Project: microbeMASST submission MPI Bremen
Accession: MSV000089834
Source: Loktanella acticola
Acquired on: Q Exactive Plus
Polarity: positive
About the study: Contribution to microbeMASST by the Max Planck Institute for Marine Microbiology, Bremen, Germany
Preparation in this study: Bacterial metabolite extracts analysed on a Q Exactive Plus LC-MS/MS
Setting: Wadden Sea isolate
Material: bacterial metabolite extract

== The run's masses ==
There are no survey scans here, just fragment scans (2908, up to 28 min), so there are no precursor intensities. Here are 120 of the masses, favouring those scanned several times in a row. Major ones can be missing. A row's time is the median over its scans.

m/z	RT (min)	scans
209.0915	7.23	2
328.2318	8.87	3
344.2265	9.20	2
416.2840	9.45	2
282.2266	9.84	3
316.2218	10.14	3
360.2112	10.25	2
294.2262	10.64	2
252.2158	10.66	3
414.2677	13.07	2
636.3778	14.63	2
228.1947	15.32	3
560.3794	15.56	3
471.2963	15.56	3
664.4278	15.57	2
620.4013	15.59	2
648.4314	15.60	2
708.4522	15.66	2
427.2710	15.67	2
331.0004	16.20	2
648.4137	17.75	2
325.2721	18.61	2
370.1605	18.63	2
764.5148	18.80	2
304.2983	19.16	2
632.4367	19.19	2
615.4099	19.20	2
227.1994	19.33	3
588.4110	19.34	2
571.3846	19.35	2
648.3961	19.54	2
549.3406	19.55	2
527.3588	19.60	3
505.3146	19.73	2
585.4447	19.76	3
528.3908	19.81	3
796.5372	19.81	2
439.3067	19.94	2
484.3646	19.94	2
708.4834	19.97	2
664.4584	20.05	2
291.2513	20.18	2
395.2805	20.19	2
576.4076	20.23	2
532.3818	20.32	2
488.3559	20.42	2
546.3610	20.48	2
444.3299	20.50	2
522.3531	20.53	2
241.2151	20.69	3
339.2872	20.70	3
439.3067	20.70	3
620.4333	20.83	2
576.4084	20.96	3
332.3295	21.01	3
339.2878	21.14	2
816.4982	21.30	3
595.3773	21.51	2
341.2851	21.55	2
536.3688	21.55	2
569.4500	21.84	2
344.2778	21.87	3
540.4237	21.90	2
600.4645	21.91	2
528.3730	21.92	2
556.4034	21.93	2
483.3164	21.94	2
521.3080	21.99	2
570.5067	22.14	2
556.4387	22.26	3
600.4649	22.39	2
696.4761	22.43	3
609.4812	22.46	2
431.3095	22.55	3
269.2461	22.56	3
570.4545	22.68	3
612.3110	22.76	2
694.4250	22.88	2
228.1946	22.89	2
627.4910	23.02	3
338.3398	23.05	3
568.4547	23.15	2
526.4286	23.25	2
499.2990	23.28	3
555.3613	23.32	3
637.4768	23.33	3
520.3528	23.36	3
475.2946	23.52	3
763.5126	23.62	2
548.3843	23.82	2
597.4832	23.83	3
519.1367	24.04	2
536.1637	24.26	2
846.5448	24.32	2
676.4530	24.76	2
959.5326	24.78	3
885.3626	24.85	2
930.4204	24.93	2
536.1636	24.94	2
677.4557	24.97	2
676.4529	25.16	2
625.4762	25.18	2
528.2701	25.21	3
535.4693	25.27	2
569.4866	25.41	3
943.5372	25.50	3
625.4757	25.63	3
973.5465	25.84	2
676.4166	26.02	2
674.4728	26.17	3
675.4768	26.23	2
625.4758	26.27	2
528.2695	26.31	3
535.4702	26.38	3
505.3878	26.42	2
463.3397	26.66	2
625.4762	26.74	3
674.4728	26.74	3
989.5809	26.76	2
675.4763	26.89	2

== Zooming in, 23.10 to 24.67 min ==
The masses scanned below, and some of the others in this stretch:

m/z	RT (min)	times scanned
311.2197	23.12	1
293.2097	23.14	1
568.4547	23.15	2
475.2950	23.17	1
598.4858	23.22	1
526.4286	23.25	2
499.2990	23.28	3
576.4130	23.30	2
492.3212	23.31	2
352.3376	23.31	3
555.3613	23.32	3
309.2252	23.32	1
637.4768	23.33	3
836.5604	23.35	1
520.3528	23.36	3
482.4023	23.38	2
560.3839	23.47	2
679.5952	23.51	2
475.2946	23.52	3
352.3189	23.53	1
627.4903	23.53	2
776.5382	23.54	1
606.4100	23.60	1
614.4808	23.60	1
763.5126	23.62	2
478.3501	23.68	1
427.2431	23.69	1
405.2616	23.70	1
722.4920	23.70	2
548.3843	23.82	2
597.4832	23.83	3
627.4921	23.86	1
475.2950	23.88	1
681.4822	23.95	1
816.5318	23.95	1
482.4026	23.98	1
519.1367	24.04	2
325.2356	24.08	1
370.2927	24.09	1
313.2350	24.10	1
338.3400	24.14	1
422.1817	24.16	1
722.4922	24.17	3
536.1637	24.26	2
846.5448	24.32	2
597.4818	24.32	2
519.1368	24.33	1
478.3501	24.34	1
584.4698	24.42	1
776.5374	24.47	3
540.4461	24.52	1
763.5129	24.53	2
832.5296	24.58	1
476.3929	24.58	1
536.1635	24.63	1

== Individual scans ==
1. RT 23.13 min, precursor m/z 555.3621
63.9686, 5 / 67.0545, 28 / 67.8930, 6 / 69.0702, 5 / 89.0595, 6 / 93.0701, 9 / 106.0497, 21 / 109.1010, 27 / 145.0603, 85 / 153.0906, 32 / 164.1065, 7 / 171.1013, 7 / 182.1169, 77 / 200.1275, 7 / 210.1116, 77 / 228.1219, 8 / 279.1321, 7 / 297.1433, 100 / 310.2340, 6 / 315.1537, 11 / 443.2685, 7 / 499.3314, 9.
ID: C29H51N2O8+; most likely C29H50N2O8 as [M+H]+. No structure assigned. Confidence 0.86.
Peak assignments: 67.0545 C5H7+; 69.0702 C5H9+; 93.0701 C7H9+; 106.0497 C3H8NO3+; 109.1010 C8H13+; 145.0603 C5H9N2O3+; 153.0906 C9H13O2+; 164.1065 C10H14NO+; 171.1013 C9H15O3+; 182.1169 C10H16NO2+; 200.1275 C10H18NO3+; 210.1116 C11H16NO3+; 228.1219 C11H18NO4+; 297.1433 C14H21N2O5+; 315.1537 C14H23N2O6+

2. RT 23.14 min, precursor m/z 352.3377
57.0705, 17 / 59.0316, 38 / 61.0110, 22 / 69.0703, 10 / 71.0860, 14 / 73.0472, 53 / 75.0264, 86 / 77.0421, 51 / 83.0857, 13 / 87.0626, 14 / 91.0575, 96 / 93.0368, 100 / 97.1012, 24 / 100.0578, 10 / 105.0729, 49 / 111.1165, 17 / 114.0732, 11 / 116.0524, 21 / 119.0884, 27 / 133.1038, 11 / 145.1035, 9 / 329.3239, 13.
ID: Low-mass fragments fit 111.1165 C8H15+, 97.1012 C7H13+, 83.0857 C6H11+, 71.0860 C5H11+, 69.0703 C5H9+. No confident formula. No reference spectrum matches.

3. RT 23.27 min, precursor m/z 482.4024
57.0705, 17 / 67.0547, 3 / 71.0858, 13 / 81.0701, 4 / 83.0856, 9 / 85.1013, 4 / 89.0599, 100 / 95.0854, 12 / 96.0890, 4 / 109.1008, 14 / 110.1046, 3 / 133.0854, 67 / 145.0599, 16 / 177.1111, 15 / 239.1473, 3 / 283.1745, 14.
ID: C25H56NO7+; most likely C25H52O7 as [M+NH4]+. No structure assigned. Confidence 0.90. Likely class: Organooxygen compounds.
Peak assignments: 57.0705 C4H9+; 71.0858 C5H11+; 83.0856 C6H11+; 85.1013 C6H13+; 95.0854 C7H11+; 109.1008 C8H13+; 283.1745 C12H27O7+
Possible structures for C25H52O7 [M+NH4]+ (probability): CCCCCCCCCCCCCOCCOCCOCCOCCOCCOCCO: 21%; CCCCCCCCCCCC(C)OCCOCCOCCOCCOCCOCCO (in silico): 12%; CC(C)CCCCCCCCCCOCCOCCOCCOCCOCCOCCO: 3%; other: 64%

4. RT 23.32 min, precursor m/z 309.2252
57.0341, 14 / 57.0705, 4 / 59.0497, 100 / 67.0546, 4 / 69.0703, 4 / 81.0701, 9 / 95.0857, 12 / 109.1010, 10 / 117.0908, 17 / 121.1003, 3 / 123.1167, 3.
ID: C15H33O6+; most likely C15H32O6 as [M+H]+. No structure assigned. Confidence 0.86. Likely class: Organooxygen compounds.
Peak assignments: 57.0341 C3H5O+; 59.0497 C3H7O+; 81.0701 C6H9+; 95.0857 C7H11+; 109.1010 C8H13+; 117.0908 C6H13O2+

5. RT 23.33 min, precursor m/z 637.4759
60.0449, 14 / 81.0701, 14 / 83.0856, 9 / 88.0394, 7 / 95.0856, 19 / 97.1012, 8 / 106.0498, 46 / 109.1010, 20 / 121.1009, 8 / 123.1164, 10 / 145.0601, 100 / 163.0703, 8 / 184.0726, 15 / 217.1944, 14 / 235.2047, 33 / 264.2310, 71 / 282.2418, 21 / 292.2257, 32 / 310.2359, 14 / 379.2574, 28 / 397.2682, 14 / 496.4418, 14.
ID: [M+H]+ of C36H64N2O7; a weak lead is CCCCCC=CCCCCCCCC(=O)OC(C=CCCCCCC)CCCCCCC(=O)NCC(=O)NC(CO)C(=O)O or something close to it. Confidence 0.51.
Peak assignments: 60.0449 C2H6NO+; 81.0701 C6H9+; 83.0856 C6H11+; 88.0394 C3H6NO2+; 95.0856 C7H11+; 97.1012 C7H13+; 106.0498 C3H8NO3+; 109.1010 C8H13+; 121.1009 C9H13+; 123.1164 C9H15+; 145.0601 C5H9N2O3+; 163.0703 C5H11N2O4+; 217.1944 C16H25+; 235.2047 C16H27O+; 264.2310 C17H30NO+; 282.2418 C17H32NO2+; 292.2257 C18H30NO2+; 379.2574 C21H35N2O4+; 397.2682 C21H37N2O5+
Possible structures for C36H64N2O7 [M+H]+ (probability): CCCCCC=CCCCCCCCC(=O)OC(C=CCCCCCC)CCCCCCC(=O)NCC(=O)NC(CO)C(=O)O: 30%; CC(C)CCCCCCCC=CCCC(=O)OC(CC=CCCCCCCCC(C)C)CC(=O)NCC(=O)NC(CO)C(=O)O (in silico): 3%; other: 67%

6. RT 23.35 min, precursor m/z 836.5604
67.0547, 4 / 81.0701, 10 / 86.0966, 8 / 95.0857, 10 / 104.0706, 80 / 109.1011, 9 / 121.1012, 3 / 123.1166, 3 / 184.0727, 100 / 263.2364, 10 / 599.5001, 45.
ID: Low-mass fragments fit 109.1011 C8H13+, 104.0706 C4H10NO2+, 95.0857 C7H11+, 86.0966 C5H12N+, 81.0701 C6H9+. No confident formula. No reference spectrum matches.

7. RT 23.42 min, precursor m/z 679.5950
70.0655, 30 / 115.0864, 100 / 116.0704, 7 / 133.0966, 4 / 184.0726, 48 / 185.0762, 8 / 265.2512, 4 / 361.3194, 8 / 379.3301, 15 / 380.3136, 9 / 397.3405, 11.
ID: Low-mass fragments fit 116.0704 C5H10NO2+, 115.0864 C5H11N2O+, 70.0655 C4H8N+. Often a marker: 70.0655 (proline immonium); isomers are possible. No confident formula. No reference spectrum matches.

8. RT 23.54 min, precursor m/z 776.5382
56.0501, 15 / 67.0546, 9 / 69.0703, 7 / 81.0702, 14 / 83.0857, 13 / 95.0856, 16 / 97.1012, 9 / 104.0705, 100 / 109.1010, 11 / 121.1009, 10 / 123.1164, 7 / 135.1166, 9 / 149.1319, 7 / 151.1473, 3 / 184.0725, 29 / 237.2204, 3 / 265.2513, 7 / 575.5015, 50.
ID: Low-mass fragments fit 149.1319 C11H17+, 135.1166 C10H15+, 123.1164 C9H15+, 121.1009 C9H13+, 109.1010 C8H13+, 104.0705 C4H10NO2+, 97.1012 C7H13+, 95.0856 C7H11+, 83.0857 C6H11+, 81.0702 C6H9+, 69.0703 C5H9+, 67.0546 C5H7+. No confident formula. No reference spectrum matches.

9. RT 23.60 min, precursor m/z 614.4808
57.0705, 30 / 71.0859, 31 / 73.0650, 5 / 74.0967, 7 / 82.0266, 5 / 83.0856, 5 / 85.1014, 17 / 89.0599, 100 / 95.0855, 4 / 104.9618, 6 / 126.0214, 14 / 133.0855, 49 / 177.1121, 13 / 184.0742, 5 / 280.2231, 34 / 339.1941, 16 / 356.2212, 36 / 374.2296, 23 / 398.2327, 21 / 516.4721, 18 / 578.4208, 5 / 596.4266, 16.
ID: [M+NH4]+ of C31H64O10; a weak lead is CCCCCCCCCCCCCOCCOCCOCCOCCOCCOCCOCCOCCOCCO or something close to it. Confidence 0.52. Likely class: Organooxygen compounds. A better scan would help confirm this.
Peak assignments: 57.0705 C4H9+; 71.0859 C5H11+; 73.0650 C4H9O+; 83.0856 C6H11+; 85.1014 C6H13+; 89.0599 C4H9O2+; 95.0855 C7H11+; 133.0855 C6H13O3+; 177.1121 C8H17O4+
Possible structures for C31H64O10 [M+NH4]+ (probability): CCCCCCCCCCCCCOCCOCCOCCOCCOCCOCCOCCOCCOCCO: 35%; other: 65%

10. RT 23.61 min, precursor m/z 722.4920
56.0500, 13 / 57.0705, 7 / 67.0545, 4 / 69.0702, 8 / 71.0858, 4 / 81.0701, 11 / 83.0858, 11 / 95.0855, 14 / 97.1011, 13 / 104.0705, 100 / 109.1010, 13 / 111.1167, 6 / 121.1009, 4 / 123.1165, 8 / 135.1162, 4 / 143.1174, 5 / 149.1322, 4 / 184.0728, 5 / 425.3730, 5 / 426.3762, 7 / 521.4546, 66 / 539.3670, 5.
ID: Low-mass fragments fit 143.1174 C7H15N2O+, 123.1165 C9H15+, 111.1167 C8H15+, 109.1010 C8H13+, 104.0705 C4H10NO2+, 97.1011 C7H13+, 95.0855 C7H11+, 83.0858 C6H11+, 81.0701 C6H9+, 69.0702 C5H9+, 56.0500 C3H6N+. No confident formula. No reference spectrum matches.

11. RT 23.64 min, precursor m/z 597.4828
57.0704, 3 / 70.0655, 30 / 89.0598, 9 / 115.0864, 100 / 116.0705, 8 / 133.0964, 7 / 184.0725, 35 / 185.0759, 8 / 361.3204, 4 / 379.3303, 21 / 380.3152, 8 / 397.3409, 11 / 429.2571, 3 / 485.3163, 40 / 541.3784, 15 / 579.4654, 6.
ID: Low-mass fragments fit 133.0964 C5H13N2O2+, 116.0705 C5H10NO2+, 115.0864 C5H11N2O+, 89.0598 C4H9O2+, 70.0655 C4H8N+. Often a marker: 70.0655 (proline immonium); isomers are possible. No confident formula. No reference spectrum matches.

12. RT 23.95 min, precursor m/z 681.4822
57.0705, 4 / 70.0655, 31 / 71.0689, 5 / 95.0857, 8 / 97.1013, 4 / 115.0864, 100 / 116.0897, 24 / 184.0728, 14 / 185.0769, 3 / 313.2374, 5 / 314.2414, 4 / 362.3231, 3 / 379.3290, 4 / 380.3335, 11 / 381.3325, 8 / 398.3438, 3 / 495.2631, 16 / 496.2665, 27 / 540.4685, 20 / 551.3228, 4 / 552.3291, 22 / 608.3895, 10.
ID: Low-mass fragments fit 115.0864 C5H11N2O+, 95.0857 C7H11+, 70.0655 C4H8N+. Often a marker: 70.0655 (proline immonium); isomers are possible. No confident formula. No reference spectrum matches.

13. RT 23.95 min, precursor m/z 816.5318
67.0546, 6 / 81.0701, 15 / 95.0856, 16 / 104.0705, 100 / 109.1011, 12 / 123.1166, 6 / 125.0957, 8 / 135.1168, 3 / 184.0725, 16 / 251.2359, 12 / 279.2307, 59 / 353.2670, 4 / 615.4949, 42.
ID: Low-mass fragments fit 125.0957 C8H13O+, 123.1166 C9H15+, 109.1011 C8H13+, 104.0705 C4H10NO2+, 95.0856 C7H11+, 81.0701 C6H9+, 67.0546 C5H7+. No confident formula. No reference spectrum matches.

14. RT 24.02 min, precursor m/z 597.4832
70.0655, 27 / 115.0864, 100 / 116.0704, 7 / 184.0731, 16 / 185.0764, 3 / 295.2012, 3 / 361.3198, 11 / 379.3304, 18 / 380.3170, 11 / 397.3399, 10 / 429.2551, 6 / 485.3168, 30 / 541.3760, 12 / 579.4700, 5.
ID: Tentative composition C34H65N2O6+. Confidence 0.64.
Peak assignments: 70.0655 C4H8N+; 115.0864 C5H11N2O+; 116.0704 C5H10NO2+; 361.3198 C23H41N2O+; 379.3304 C23H43N2O2+; 579.4700 C34H63N2O5+

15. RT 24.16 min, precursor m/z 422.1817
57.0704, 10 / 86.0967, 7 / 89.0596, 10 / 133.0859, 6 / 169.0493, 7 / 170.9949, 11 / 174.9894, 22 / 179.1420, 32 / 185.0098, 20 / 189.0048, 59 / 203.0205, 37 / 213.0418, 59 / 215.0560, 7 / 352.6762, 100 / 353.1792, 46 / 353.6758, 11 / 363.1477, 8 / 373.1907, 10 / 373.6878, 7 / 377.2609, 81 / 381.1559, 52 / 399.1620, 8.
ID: Low-mass fragments fit 169.0493 C8H9O4+, 133.0859 C6H13O3+, 89.0596 C4H9O2+, 86.0967 C5H12N+, 57.0704 C4H9+. No confident formula. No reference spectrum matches.

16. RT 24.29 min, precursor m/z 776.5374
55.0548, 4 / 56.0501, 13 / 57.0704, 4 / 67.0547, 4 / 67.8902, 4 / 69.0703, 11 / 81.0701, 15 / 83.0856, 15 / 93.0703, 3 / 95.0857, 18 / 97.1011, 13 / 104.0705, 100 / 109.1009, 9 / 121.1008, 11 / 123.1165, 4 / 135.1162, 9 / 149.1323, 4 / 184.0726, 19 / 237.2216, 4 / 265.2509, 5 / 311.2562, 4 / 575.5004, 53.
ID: Low-mass fragments fit 135.1162 C10H15+, 121.1008 C9H13+, 109.1009 C8H13+, 104.0705 C4H10NO2+, 97.1011 C7H13+, 95.0857 C7H11+, 83.0856 C6H11+, 81.0701 C6H9+, 69.0703 C5H9+. No confident formula. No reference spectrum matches.

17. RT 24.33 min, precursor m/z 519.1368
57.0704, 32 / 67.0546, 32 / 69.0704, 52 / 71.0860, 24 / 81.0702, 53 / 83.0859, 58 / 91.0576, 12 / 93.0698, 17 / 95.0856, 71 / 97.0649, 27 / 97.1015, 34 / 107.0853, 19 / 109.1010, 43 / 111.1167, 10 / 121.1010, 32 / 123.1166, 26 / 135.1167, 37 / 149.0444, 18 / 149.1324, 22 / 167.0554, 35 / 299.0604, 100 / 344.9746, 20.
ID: Reads as siloxane background ion. A better scan would help confirm this. Confidence 0.93.

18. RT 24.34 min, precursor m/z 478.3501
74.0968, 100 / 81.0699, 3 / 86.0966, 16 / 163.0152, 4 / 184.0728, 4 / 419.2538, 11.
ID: Tentative formulas, best first: C28H48NO5+, score 0.76. The first would be C28H47NO5 as [M+H]+. Under C28H48NO5+: assigned product ions: 86.0966 C5H12N+, 74.0968 C4H12N+. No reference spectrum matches.

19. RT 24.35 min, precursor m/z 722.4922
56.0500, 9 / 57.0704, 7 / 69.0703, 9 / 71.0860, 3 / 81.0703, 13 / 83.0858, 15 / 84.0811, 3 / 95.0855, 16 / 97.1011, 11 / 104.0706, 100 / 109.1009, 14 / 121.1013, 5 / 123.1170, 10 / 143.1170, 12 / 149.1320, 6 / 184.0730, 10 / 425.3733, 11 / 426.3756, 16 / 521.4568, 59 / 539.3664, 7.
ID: Low-mass fragments fit 149.1320 C11H17+, 123.1170 C9H15+, 121.1013 C9H13+, 109.1009 C8H13+, 104.0706 C4H10NO2+, 97.1011 C7H13+, 95.0855 C7H11+, 83.0858 C6H11+, 81.0703 C6H9+, 69.0703 C5H9+, 57.0704 C4H9+. No confident formula. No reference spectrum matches.

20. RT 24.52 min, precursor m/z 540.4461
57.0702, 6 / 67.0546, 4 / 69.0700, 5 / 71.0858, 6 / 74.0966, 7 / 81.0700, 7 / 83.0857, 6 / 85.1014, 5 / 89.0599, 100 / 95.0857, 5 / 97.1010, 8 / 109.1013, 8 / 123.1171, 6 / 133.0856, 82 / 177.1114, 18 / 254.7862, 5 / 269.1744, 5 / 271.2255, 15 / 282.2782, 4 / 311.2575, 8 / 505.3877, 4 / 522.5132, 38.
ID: [M+NH4]+ of C28H58O8; a weak lead is CCCCCCCCCCCCCCOCCOCCOCCOCCOCCOCCOCCO or something close to it. Confidence 0.53. Likely class: Organooxygen compounds.
Peak assignments: 57.0702 C4H9+; 69.0700 C5H9+; 71.0858 C5H11+; 81.0700 C6H9+; 83.0857 C6H11+; 85.1014 C6H13+; 95.0857 C7H11+; 97.1010 C7H13+; 109.1013 C8H13+; 123.1171 C9H15+; 269.1744 C15H25O4+; 271.2255 C16H31O3+; 282.2782 C18H36NO+

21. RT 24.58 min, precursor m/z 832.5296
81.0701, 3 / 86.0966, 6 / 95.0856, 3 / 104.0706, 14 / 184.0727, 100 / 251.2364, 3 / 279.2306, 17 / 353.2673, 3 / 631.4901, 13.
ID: Low-mass fragments fit 104.0706 C4H10NO2+, 86.0966 C5H12N+. No confident formula. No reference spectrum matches.

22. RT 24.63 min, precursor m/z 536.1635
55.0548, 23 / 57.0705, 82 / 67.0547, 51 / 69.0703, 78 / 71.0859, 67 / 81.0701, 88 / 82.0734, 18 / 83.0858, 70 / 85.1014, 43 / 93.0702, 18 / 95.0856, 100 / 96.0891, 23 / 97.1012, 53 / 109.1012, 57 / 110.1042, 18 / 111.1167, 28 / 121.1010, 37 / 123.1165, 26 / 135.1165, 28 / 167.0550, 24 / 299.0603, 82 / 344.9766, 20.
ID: Low-mass fragments fit 135.1165 C10H15+, 123.1165 C9H15+, 121.1010 C9H13+, 111.1167 C8H15+, 109.1012 C8H13+, 97.1012 C7H13+, 95.0856 C7H11+, 93.0702 C7H9+, 85.1014 C6H13+, 83.0858 C6H11+, 81.0701 C6H9+, 71.0859 C5H11+, 69.0703 C5H9+, 67.0547 C5H7+. No confident formula. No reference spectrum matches.

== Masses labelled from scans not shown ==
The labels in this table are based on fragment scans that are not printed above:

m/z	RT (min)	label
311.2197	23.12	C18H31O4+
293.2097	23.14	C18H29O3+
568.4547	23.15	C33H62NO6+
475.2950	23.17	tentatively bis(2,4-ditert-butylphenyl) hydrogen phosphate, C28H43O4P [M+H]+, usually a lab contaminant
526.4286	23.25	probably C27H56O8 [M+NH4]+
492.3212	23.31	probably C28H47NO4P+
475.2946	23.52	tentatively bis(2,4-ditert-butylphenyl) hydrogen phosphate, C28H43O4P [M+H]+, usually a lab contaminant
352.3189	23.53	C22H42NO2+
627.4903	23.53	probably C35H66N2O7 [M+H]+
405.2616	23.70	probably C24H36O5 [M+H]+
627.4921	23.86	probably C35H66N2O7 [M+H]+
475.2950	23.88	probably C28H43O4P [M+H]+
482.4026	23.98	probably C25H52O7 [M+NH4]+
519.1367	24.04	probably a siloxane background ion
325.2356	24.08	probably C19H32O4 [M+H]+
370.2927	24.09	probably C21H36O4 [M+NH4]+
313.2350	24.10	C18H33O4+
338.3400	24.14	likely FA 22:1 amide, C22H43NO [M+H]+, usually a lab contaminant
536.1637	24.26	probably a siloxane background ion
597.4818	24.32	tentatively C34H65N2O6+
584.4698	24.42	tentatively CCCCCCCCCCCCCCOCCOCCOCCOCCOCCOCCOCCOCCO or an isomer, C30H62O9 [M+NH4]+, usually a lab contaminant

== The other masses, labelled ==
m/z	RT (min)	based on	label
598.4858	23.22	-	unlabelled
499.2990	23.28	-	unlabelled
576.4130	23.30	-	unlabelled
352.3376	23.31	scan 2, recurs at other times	unlabelled (perhaps background, or a peak's tail)
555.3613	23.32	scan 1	probably C29H50N2O8 [M+H]+
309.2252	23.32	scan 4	probably C15H32O6 [M+H]+
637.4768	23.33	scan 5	tentatively CCCCCC=CCCCCCCCC(=O)OC(C=CCCCCCC)CCCCCCC(=O)NCC(=O)NC(CO)C(=O)O or an isomer, C36H64N2O7 [M+H]+
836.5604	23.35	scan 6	unlabelled
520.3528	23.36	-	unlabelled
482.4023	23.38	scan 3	probably C25H52O7 [M+NH4]+
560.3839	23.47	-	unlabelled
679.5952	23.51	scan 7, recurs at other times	unlabelled (perhaps background, or a peak's tail)
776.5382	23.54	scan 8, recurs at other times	unlabelled (perhaps background, or a peak's tail)
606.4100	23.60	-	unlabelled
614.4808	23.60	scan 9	tentatively CCCCCCCCCCCCCOCCOCCOCCOCCOCCOCCOCCOCCOCCO or an isomer, C31H64O10 [M+NH4]+, usually a lab contaminant
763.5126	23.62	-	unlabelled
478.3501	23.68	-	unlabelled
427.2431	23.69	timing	probably [M+Na]+ of the molecule that gives 405.2616 (C24H36O5)
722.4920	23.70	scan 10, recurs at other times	unlabelled (perhaps background, or a peak's tail)
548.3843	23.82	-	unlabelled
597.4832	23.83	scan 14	tentatively C34H65N2O6+
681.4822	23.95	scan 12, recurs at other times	unlabelled (perhaps background, or a peak's tail)
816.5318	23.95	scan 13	unlabelled
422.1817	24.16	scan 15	unlabelled
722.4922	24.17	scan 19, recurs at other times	unlabelled (perhaps background, or a peak's tail)
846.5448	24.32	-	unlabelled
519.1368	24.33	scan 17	probably a siloxane background ion
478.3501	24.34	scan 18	unlabelled
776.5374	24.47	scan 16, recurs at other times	unlabelled (perhaps background, or a peak's tail)
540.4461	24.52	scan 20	tentatively CCCCCCCCCCCCCCOCCOCCOCCOCCOCCOCCOCCO or an isomer, C28H58O8 [M+NH4]+, usually a lab contaminant
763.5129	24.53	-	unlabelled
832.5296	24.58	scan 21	unlabelled
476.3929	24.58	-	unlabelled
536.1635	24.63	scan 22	unlabelled

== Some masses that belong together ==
- At 23.70 min, 2 masses probably come from one molecule, C24H36O5: 405.2616 [M+H]+ and 427.2431 [M+Na]+.